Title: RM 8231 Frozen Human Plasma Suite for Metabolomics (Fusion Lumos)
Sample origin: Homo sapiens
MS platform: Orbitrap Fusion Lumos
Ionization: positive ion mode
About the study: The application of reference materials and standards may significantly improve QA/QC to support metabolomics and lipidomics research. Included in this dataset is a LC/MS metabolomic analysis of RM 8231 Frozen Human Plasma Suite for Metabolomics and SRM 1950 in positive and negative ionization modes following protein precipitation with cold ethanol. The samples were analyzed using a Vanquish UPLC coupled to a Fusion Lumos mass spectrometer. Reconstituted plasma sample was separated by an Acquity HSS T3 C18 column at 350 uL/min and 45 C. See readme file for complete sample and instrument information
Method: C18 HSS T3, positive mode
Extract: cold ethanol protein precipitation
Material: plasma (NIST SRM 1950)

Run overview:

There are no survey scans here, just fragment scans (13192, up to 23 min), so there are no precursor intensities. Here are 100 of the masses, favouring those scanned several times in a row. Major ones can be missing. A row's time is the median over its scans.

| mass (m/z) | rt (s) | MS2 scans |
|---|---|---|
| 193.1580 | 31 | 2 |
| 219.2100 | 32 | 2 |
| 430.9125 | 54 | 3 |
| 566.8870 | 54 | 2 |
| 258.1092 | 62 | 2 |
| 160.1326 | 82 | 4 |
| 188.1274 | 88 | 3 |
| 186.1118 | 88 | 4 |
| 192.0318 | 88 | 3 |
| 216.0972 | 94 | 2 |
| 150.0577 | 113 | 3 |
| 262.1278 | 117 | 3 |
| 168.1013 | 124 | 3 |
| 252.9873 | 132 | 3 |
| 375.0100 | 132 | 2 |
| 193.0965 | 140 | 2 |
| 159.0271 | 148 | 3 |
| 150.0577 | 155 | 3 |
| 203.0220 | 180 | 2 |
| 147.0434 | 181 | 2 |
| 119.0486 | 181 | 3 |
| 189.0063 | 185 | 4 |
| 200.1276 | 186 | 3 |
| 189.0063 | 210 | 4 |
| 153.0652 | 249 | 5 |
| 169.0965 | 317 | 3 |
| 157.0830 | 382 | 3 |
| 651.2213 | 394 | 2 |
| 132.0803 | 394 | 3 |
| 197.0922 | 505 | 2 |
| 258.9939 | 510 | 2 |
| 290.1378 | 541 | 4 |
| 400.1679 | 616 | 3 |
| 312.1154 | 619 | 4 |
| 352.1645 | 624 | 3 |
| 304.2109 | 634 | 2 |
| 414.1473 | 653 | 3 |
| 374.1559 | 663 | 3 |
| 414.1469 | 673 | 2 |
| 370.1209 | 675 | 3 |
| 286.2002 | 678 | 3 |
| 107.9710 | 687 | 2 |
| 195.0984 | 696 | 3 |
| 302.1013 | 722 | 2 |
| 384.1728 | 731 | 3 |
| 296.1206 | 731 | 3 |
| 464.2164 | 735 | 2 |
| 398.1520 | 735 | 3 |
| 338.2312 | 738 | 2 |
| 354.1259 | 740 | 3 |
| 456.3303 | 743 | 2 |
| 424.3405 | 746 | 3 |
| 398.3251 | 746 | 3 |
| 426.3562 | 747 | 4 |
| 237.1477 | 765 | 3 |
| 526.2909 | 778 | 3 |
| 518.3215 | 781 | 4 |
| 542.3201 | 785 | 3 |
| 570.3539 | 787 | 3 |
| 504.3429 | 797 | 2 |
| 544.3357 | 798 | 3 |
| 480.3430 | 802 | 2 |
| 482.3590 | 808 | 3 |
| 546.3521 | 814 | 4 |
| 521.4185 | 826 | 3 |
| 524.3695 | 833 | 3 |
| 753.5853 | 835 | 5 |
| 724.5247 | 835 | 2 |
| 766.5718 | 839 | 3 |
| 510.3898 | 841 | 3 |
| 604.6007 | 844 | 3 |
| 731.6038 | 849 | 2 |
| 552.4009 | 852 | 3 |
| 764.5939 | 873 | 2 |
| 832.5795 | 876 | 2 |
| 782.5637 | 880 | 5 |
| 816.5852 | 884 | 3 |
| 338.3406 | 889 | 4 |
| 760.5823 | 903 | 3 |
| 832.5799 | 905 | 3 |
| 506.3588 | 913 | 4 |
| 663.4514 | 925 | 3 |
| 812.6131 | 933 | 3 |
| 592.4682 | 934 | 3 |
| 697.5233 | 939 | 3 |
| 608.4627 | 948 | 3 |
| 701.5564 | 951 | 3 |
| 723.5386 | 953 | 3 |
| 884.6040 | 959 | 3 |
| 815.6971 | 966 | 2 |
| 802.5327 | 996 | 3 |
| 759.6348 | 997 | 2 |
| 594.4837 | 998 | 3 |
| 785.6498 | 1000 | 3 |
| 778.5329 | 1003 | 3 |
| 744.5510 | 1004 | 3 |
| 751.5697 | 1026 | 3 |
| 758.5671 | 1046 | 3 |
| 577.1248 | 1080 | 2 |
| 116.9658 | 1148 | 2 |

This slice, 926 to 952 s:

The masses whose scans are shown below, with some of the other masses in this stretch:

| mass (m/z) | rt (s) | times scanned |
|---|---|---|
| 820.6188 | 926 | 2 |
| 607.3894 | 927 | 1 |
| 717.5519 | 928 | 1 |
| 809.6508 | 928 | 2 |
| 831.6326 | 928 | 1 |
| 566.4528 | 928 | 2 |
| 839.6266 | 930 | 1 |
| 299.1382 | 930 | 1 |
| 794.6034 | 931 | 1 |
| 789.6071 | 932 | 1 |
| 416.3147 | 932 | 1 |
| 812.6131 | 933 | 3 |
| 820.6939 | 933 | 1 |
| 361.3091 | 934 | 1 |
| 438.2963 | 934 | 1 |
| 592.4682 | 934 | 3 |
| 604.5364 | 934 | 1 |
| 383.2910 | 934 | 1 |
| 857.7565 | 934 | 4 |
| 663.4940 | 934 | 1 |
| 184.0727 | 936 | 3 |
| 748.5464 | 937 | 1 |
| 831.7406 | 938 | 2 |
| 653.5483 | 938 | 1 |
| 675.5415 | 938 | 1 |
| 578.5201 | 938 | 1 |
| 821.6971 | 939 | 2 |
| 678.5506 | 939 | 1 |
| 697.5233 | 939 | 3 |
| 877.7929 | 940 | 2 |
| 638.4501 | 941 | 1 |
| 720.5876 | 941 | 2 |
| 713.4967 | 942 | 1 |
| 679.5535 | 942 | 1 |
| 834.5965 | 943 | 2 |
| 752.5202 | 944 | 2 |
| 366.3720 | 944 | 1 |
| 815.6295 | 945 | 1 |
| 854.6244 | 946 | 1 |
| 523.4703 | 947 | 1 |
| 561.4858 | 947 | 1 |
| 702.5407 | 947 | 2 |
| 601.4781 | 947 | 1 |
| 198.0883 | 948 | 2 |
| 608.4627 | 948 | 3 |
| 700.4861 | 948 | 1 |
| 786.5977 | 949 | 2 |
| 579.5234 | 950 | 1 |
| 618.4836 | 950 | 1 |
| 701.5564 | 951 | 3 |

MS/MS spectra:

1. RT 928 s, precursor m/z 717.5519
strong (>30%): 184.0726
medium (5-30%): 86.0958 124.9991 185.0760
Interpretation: Ion formula probably C39H78N2O7P+.
Annotated peaks: 184.0726 C5H15NO4P+; 124.9991 C2H6O4P+; 86.0958 C5H12N+

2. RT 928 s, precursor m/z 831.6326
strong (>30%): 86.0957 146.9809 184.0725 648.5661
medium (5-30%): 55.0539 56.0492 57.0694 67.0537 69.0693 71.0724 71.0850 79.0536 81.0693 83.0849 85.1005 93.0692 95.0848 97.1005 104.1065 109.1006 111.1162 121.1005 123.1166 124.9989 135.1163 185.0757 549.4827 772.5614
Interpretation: Tentatively the lipid SM 42:4;O2 (C47H89N2O6P, [M+Na]+).
Annotated peaks: 146.9809 C2H5NaO4P+; 135.1163 C10H15+; 123.1166 C9H15+; 121.1005 C9H13+; 111.1162 C8H15+; 109.1006 C8H13+; 104.1065 C5H14NO+; 97.1005 C7H13+; 95.0848 C7H11+; 93.0692 C7H9+; 86.0957 C5H12N+; 85.1005 C6H13+; 83.0849 C6H11+; 81.0693 C6H9+; 79.0536 C6H7+; 71.0850 C5H11+; 69.0693 C5H9+; 67.0537 C5H7+; 57.0694 C4H9+; 56.0492 C3H6N+; 55.0539 C4H7+

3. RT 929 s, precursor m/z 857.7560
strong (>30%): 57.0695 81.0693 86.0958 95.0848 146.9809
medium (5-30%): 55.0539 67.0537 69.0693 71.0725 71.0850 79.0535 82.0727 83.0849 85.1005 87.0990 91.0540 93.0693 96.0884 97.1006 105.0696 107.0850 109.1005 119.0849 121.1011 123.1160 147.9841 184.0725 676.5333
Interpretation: Fragments with one fitting formula: 123.1160 C9H15+, 119.0849 C9H11+, 109.1005 C8H13+, 107.0850 C8H11+, 105.0696 C8H9+, 97.1006 C7H13+, 95.0848 C7H11+, 93.0693 C7H9+, 91.0540 C7H7+, 86.0958 C5H12N+, 85.1005 C6H13+, 83.0849 C6H11+, 81.0693 C6H9+, 79.0535 C6H7+, 71.0850 C5H11+, 69.0693 C5H9+, 67.0537 C5H7+, 57.0695 C4H9+, 55.0539 C4H7+. Formula: undetermined. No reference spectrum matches.

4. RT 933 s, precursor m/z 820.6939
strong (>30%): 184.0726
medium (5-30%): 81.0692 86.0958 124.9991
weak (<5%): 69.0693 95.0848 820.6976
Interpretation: Fragments with one fitting formula: 86.0958 C5H12N+, 81.0692 C6H9+. Formula: undetermined. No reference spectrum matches.

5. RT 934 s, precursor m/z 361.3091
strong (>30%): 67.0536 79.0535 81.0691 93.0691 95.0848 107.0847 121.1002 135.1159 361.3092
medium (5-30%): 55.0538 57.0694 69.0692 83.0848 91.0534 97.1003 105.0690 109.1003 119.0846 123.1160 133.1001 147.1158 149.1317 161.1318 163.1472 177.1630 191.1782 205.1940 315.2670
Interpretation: Probably FA 24:4, C24H40O2, as [M+H]+.
Annotated peaks: 361.3092 C24H41O2+ precursor; 315.2670 C22H35O+ loss of C2H6O; 205.1940 C15H25+ loss of C9H16O2; 191.1782 C14H23+ loss of C10H18O2; 177.1630 C13H21+ loss of C11H20O2; 163.1472 C12H19+ loss of C12H22O2; 161.1318 C12H17+; 149.1317 C11H17+; 147.1158 C11H15+; 135.1159 C10H15+; 133.1001 C10H13+; 123.1160 C9H15+; 121.1002 C9H13+; 119.0846 C9H11+; 109.1003 C8H13+; 107.0847 C8H11+; 105.0690 C8H9+; 97.1003 C7H13+; 95.0848 C7H11+; 93.0691 C7H9+; 91.0534 C7H7+; 83.0848 C6H11+; 81.0691 C6H9+; 79.0535 C6H7+; 69.0692 C5H9+; 67.0536 C5H7+; 57.0694 C4H9+; 55.0538 C4H7+

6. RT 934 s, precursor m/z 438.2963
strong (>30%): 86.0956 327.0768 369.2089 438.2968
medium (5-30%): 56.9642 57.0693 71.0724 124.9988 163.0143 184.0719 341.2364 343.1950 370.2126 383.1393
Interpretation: Composition C26H41NNaO3+; not identified further. This ion alone may not settle the call. Some main peaks are unassigned, so the spectrum may be mixed.

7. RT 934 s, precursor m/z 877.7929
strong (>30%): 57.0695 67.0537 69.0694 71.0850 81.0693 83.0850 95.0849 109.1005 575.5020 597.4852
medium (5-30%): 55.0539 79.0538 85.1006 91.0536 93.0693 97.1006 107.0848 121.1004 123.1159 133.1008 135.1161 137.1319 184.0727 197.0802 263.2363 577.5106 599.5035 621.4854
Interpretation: Fragments with one fitting formula: 137.1319 C10H17+, 135.1161 C10H15+, 133.1008 C10H13+, 123.1159 C9H15+, 121.1004 C9H13+, 109.1005 C8H13+, 107.0848 C8H11+, 97.1006 C7H13+, 95.0849 C7H11+, 93.0693 C7H9+, 91.0536 C7H7+, 85.1006 C6H13+, 83.0850 C6H11+, 81.0693 C6H9+, 79.0538 C6H7+, 71.0850 C5H11+, 69.0694 C5H9+, 67.0537 C5H7+, 57.0695 C4H9+, 55.0539 C4H7+. Formula: undetermined. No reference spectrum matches.

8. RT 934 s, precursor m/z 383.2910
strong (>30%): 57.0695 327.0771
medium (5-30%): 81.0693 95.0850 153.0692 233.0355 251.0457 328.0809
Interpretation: Appears at about the same time as scan 5, and together they fit one molecule, C24H40O2, as [M+H]+ there and [M+Na]+ here. That would make the ion C24H40NaO2+.

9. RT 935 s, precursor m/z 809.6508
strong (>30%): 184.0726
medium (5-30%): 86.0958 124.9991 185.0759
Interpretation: Comes out with scan 2, and the two masses fit one molecule, C47H89N2O6P, as [M+Na]+ there and [M+H]+ here. Probably SM 42:4;O2, C47H89N2O6P, as [M+H]+. This ion alone may not settle the call.
Annotated peaks: 184.0726 C5H15NO4P+; 124.9991 C2H6O4P+; 86.0958 C5H12N+

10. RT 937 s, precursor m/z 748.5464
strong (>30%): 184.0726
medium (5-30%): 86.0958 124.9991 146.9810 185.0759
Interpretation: Probably PC 32:1;O, C40H78NO9P, as [M+H]+.
Annotated peaks: 184.0726 C5H15NO4P+; 124.9991 C2H6O4P+; 86.0958 C5H12N+

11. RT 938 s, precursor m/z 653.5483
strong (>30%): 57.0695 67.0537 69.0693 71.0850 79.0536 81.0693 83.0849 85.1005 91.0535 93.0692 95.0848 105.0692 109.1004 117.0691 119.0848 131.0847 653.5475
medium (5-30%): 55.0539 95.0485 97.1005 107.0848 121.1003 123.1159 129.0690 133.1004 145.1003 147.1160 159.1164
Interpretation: Ion C43H73O4+, likely [M+H-H2O]+ of C43H74O5; structure open.
Annotated peaks: 653.5475 C43H73O4+ precursor; 159.1164 C12H15+; 147.1160 C11H15+; 145.1003 C11H13+; 133.1004 C10H13+; 131.0847 C10H11+; 129.0690 C10H9+; 123.1159 C9H15+; 121.1003 C9H13+; 119.0848 C9H11+; 117.0691 C9H9+; 109.1004 C8H13+; 107.0848 C8H11+; 105.0692 C8H9+; 97.1005 C7H13+; 95.0848 C7H11+; 95.0485 C6H7O+; 93.0692 C7H9+; 91.0535 C7H7+; 85.1005 C6H13+; 83.0849 C6H11+; 81.0693 C6H9+; 79.0536 C6H7+; 71.0850 C5H11+; 69.0693 C5H9+; 67.0537 C5H7+; 57.0695 C4H9+; 55.0539 C4H7+

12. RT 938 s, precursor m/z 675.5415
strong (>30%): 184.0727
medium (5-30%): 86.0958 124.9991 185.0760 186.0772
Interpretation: sphingomyelin; SM 32:1;O2; C37H75N2O6P; [M+H]+.
Annotated peaks: 184.0727 C5H15NO4P+; 124.9991 C2H6O4P+; 86.0958 C5H12N+

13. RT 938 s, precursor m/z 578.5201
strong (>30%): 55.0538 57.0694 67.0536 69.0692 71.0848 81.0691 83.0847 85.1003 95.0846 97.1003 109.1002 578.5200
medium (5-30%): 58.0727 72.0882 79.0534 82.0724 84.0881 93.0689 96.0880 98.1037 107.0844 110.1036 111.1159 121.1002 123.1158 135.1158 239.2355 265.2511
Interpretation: Ion formula probably C37H69O4+.

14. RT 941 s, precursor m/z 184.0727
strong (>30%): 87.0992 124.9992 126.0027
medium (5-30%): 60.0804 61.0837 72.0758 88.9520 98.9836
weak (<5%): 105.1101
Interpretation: Composition C5H15NO4P+; not identified further. Some main peaks are unassigned, so the spectrum may be mixed.

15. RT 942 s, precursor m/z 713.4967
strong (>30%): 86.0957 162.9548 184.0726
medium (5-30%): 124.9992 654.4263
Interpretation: Comes out with scan 12, and the two masses fit one molecule, C37H75N2O6P, as [M+H]+ there and [M+K]+ here. Tentatively the lipid SM 32:1;O2 (C37H75N2O6P, [M+K]+). A better scan would help confirm this.
Annotated peaks: 162.9548 C2H5KO4P+; 86.0957 C5H12N+

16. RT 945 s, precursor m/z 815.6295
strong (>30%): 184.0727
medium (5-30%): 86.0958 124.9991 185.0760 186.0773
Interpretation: Tentatively the lipid PC 38:2 (C46H88NO8P, [M+H]+). What was isolated is the M+1 isotope of that ion.

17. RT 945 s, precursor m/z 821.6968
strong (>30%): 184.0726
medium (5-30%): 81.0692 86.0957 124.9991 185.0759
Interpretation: Fragments with one fitting formula: 86.0957 C5H12N+, 81.0692 C6H9+. Formula: undetermined. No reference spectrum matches.

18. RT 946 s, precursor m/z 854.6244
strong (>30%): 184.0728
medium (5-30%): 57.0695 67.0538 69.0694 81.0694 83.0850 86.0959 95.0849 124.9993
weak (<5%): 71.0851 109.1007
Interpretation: Ion formula probably C48H89NO9P+. This ion alone may not settle the call.
Annotated peaks: 184.0728 C5H15NO4P+; 124.9993 C2H6O4P+; 109.1007 C8H13+; 95.0849 C7H11+; 86.0959 C5H12N+; 83.0850 C6H11+; 81.0694 C6H9+; 71.0851 C5H11+; 69.0694 C5H9+; 67.0538 C5H7+; 57.0695 C4H9+

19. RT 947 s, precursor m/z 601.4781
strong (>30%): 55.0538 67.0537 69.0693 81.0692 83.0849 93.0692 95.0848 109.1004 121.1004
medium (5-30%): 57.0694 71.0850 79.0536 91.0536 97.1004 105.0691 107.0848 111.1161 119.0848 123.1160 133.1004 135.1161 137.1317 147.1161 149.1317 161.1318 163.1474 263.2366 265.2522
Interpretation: Ion formula probably C36H66NaO5+.
Annotated peaks: 163.1474 C12H19+; 161.1318 C12H17+; 149.1317 C11H17+; 147.1161 C11H15+; 137.1317 C10H17+; 135.1161 C10H15+; 133.1004 C10H13+; 123.1160 C9H15+; 121.1004 C9H13+; 119.0848 C9H11+; 111.1161 C8H15+; 109.1004 C8H13+; 107.0848 C8H11+; 105.0691 C8H9+; 97.1004 C7H13+; 95.0848 C7H11+; 93.0692 C7H9+; 91.0536 C7H7+; 83.0849 C6H11+; 81.0692 C6H9+; 79.0536 C6H7+; 71.0850 C5H11+; 69.0693 C5H9+; 67.0537 C5H7+; 57.0694 C4H9+; 55.0538 C4H7+

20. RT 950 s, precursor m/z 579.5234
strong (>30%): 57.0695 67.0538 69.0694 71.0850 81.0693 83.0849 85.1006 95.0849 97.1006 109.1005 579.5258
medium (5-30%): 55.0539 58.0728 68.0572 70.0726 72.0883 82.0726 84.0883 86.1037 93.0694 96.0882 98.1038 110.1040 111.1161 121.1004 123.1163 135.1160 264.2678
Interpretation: Fragments with one fitting formula: 135.1160 C10H15+, 123.1163 C9H15+, 121.1004 C9H13+, 111.1161 C8H15+, 109.1005 C8H13+, 97.1006 C7H13+, 95.0849 C7H11+, 93.0694 C7H9+, 85.1006 C6H13+, 83.0849 C6H11+, 81.0693 C6H9+, 71.0850 C5H11+, 69.0694 C5H9+, 67.0538 C5H7+, 57.0695 C4H9+, 55.0539 C4H7+. Formula candidates: C39H67N2O+, score 0.13. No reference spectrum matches.

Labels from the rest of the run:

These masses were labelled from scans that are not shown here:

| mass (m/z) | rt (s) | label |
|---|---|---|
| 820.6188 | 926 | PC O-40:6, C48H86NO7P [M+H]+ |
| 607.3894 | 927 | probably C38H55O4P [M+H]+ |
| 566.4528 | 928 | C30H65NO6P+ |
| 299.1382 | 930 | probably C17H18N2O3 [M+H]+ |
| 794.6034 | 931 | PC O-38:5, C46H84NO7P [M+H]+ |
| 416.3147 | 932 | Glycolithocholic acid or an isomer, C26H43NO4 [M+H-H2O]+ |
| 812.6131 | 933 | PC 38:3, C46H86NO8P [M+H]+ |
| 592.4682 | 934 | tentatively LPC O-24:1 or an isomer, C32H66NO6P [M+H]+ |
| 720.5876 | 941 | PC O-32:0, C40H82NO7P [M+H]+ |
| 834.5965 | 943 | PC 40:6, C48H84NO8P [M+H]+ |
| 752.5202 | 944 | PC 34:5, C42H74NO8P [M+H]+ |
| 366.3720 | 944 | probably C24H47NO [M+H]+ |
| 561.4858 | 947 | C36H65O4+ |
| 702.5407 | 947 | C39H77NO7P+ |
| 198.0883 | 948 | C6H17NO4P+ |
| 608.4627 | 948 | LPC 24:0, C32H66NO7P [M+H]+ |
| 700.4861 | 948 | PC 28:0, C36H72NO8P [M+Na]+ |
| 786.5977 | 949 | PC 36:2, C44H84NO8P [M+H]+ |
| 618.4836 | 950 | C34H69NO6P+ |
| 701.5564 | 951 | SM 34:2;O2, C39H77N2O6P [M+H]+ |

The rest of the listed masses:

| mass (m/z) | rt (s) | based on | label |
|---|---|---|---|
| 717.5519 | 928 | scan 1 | tentatively C39H78N2O7P+ |
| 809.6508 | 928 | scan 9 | likely SM 42:4;O2, C47H89N2O6P [M+H]+ |
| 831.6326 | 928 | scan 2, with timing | probably [M+Na]+ of the molecule that gives 809.6508 (likely SM 42:4;O2) |
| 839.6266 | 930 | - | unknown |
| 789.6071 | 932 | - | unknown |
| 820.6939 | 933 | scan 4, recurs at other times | unknown (perhaps background, or a peak's tail) |
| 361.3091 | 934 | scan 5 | likely FA 24:4, C24H40O2 [M+H]+ |
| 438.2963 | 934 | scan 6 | probably C26H41NNaO3+ (the spectrum may be mixed) |
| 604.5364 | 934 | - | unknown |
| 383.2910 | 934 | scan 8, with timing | probably [M+Na]+ of the molecule that gives 361.3091 (likely FA 24:4) |
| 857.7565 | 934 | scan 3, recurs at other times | unknown (perhaps background, or a peak's tail) |
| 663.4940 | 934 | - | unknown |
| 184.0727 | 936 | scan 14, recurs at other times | probably C5H15NO4P+ (the spectrum may be mixed) (perhaps background, or a peak's tail) |
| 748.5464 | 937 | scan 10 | likely PC 32:1;O, C40H78NO9P [M+H]+ |
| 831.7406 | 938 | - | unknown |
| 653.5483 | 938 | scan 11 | probably C43H74O5 [M+H-H2O]+ |
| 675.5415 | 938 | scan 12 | SM 32:1;O2, C37H75N2O6P [M+H]+ |
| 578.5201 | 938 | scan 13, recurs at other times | perhaps an isotope peak of C37H69O4+ (perhaps background, or a peak's tail) |
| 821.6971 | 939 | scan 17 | unknown |
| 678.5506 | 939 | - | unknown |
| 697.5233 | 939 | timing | probably [M+Na]+ of the molecule that gives 675.5415 (SM 32:1;O2) |
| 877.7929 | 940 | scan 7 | unknown |
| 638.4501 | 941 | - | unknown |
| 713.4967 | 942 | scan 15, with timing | probably [M+K]+ of the molecule that gives 675.5415 (SM 32:1;O2) |
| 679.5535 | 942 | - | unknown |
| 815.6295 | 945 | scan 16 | perhaps an isotope peak of C46H89NO8P+ |
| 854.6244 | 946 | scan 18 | tentatively C48H89NO9P+ |
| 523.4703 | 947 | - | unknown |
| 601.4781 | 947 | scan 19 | tentatively C36H66NaO5+ |
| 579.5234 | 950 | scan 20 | unknown |

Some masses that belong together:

- At 928 s, 2 masses probably come from one molecule, likely SM 42:4;O2 (C47H89N2O6P): 809.6508 [M+H]+ and 831.6326 [M+Na]+.
- At 934 s, 2 masses probably come from one molecule, likely FA 24:4 (C24H40O2): 361.3091 [M+H]+ and 383.2910 [M+Na]+.
- At 938 s, 3 masses probably come from one molecule, SM 32:1;O2 (C37H75N2O6P): 675.5415 [M+H]+, 697.5233 [M+Na]+ and 713.4967 [M+K]+.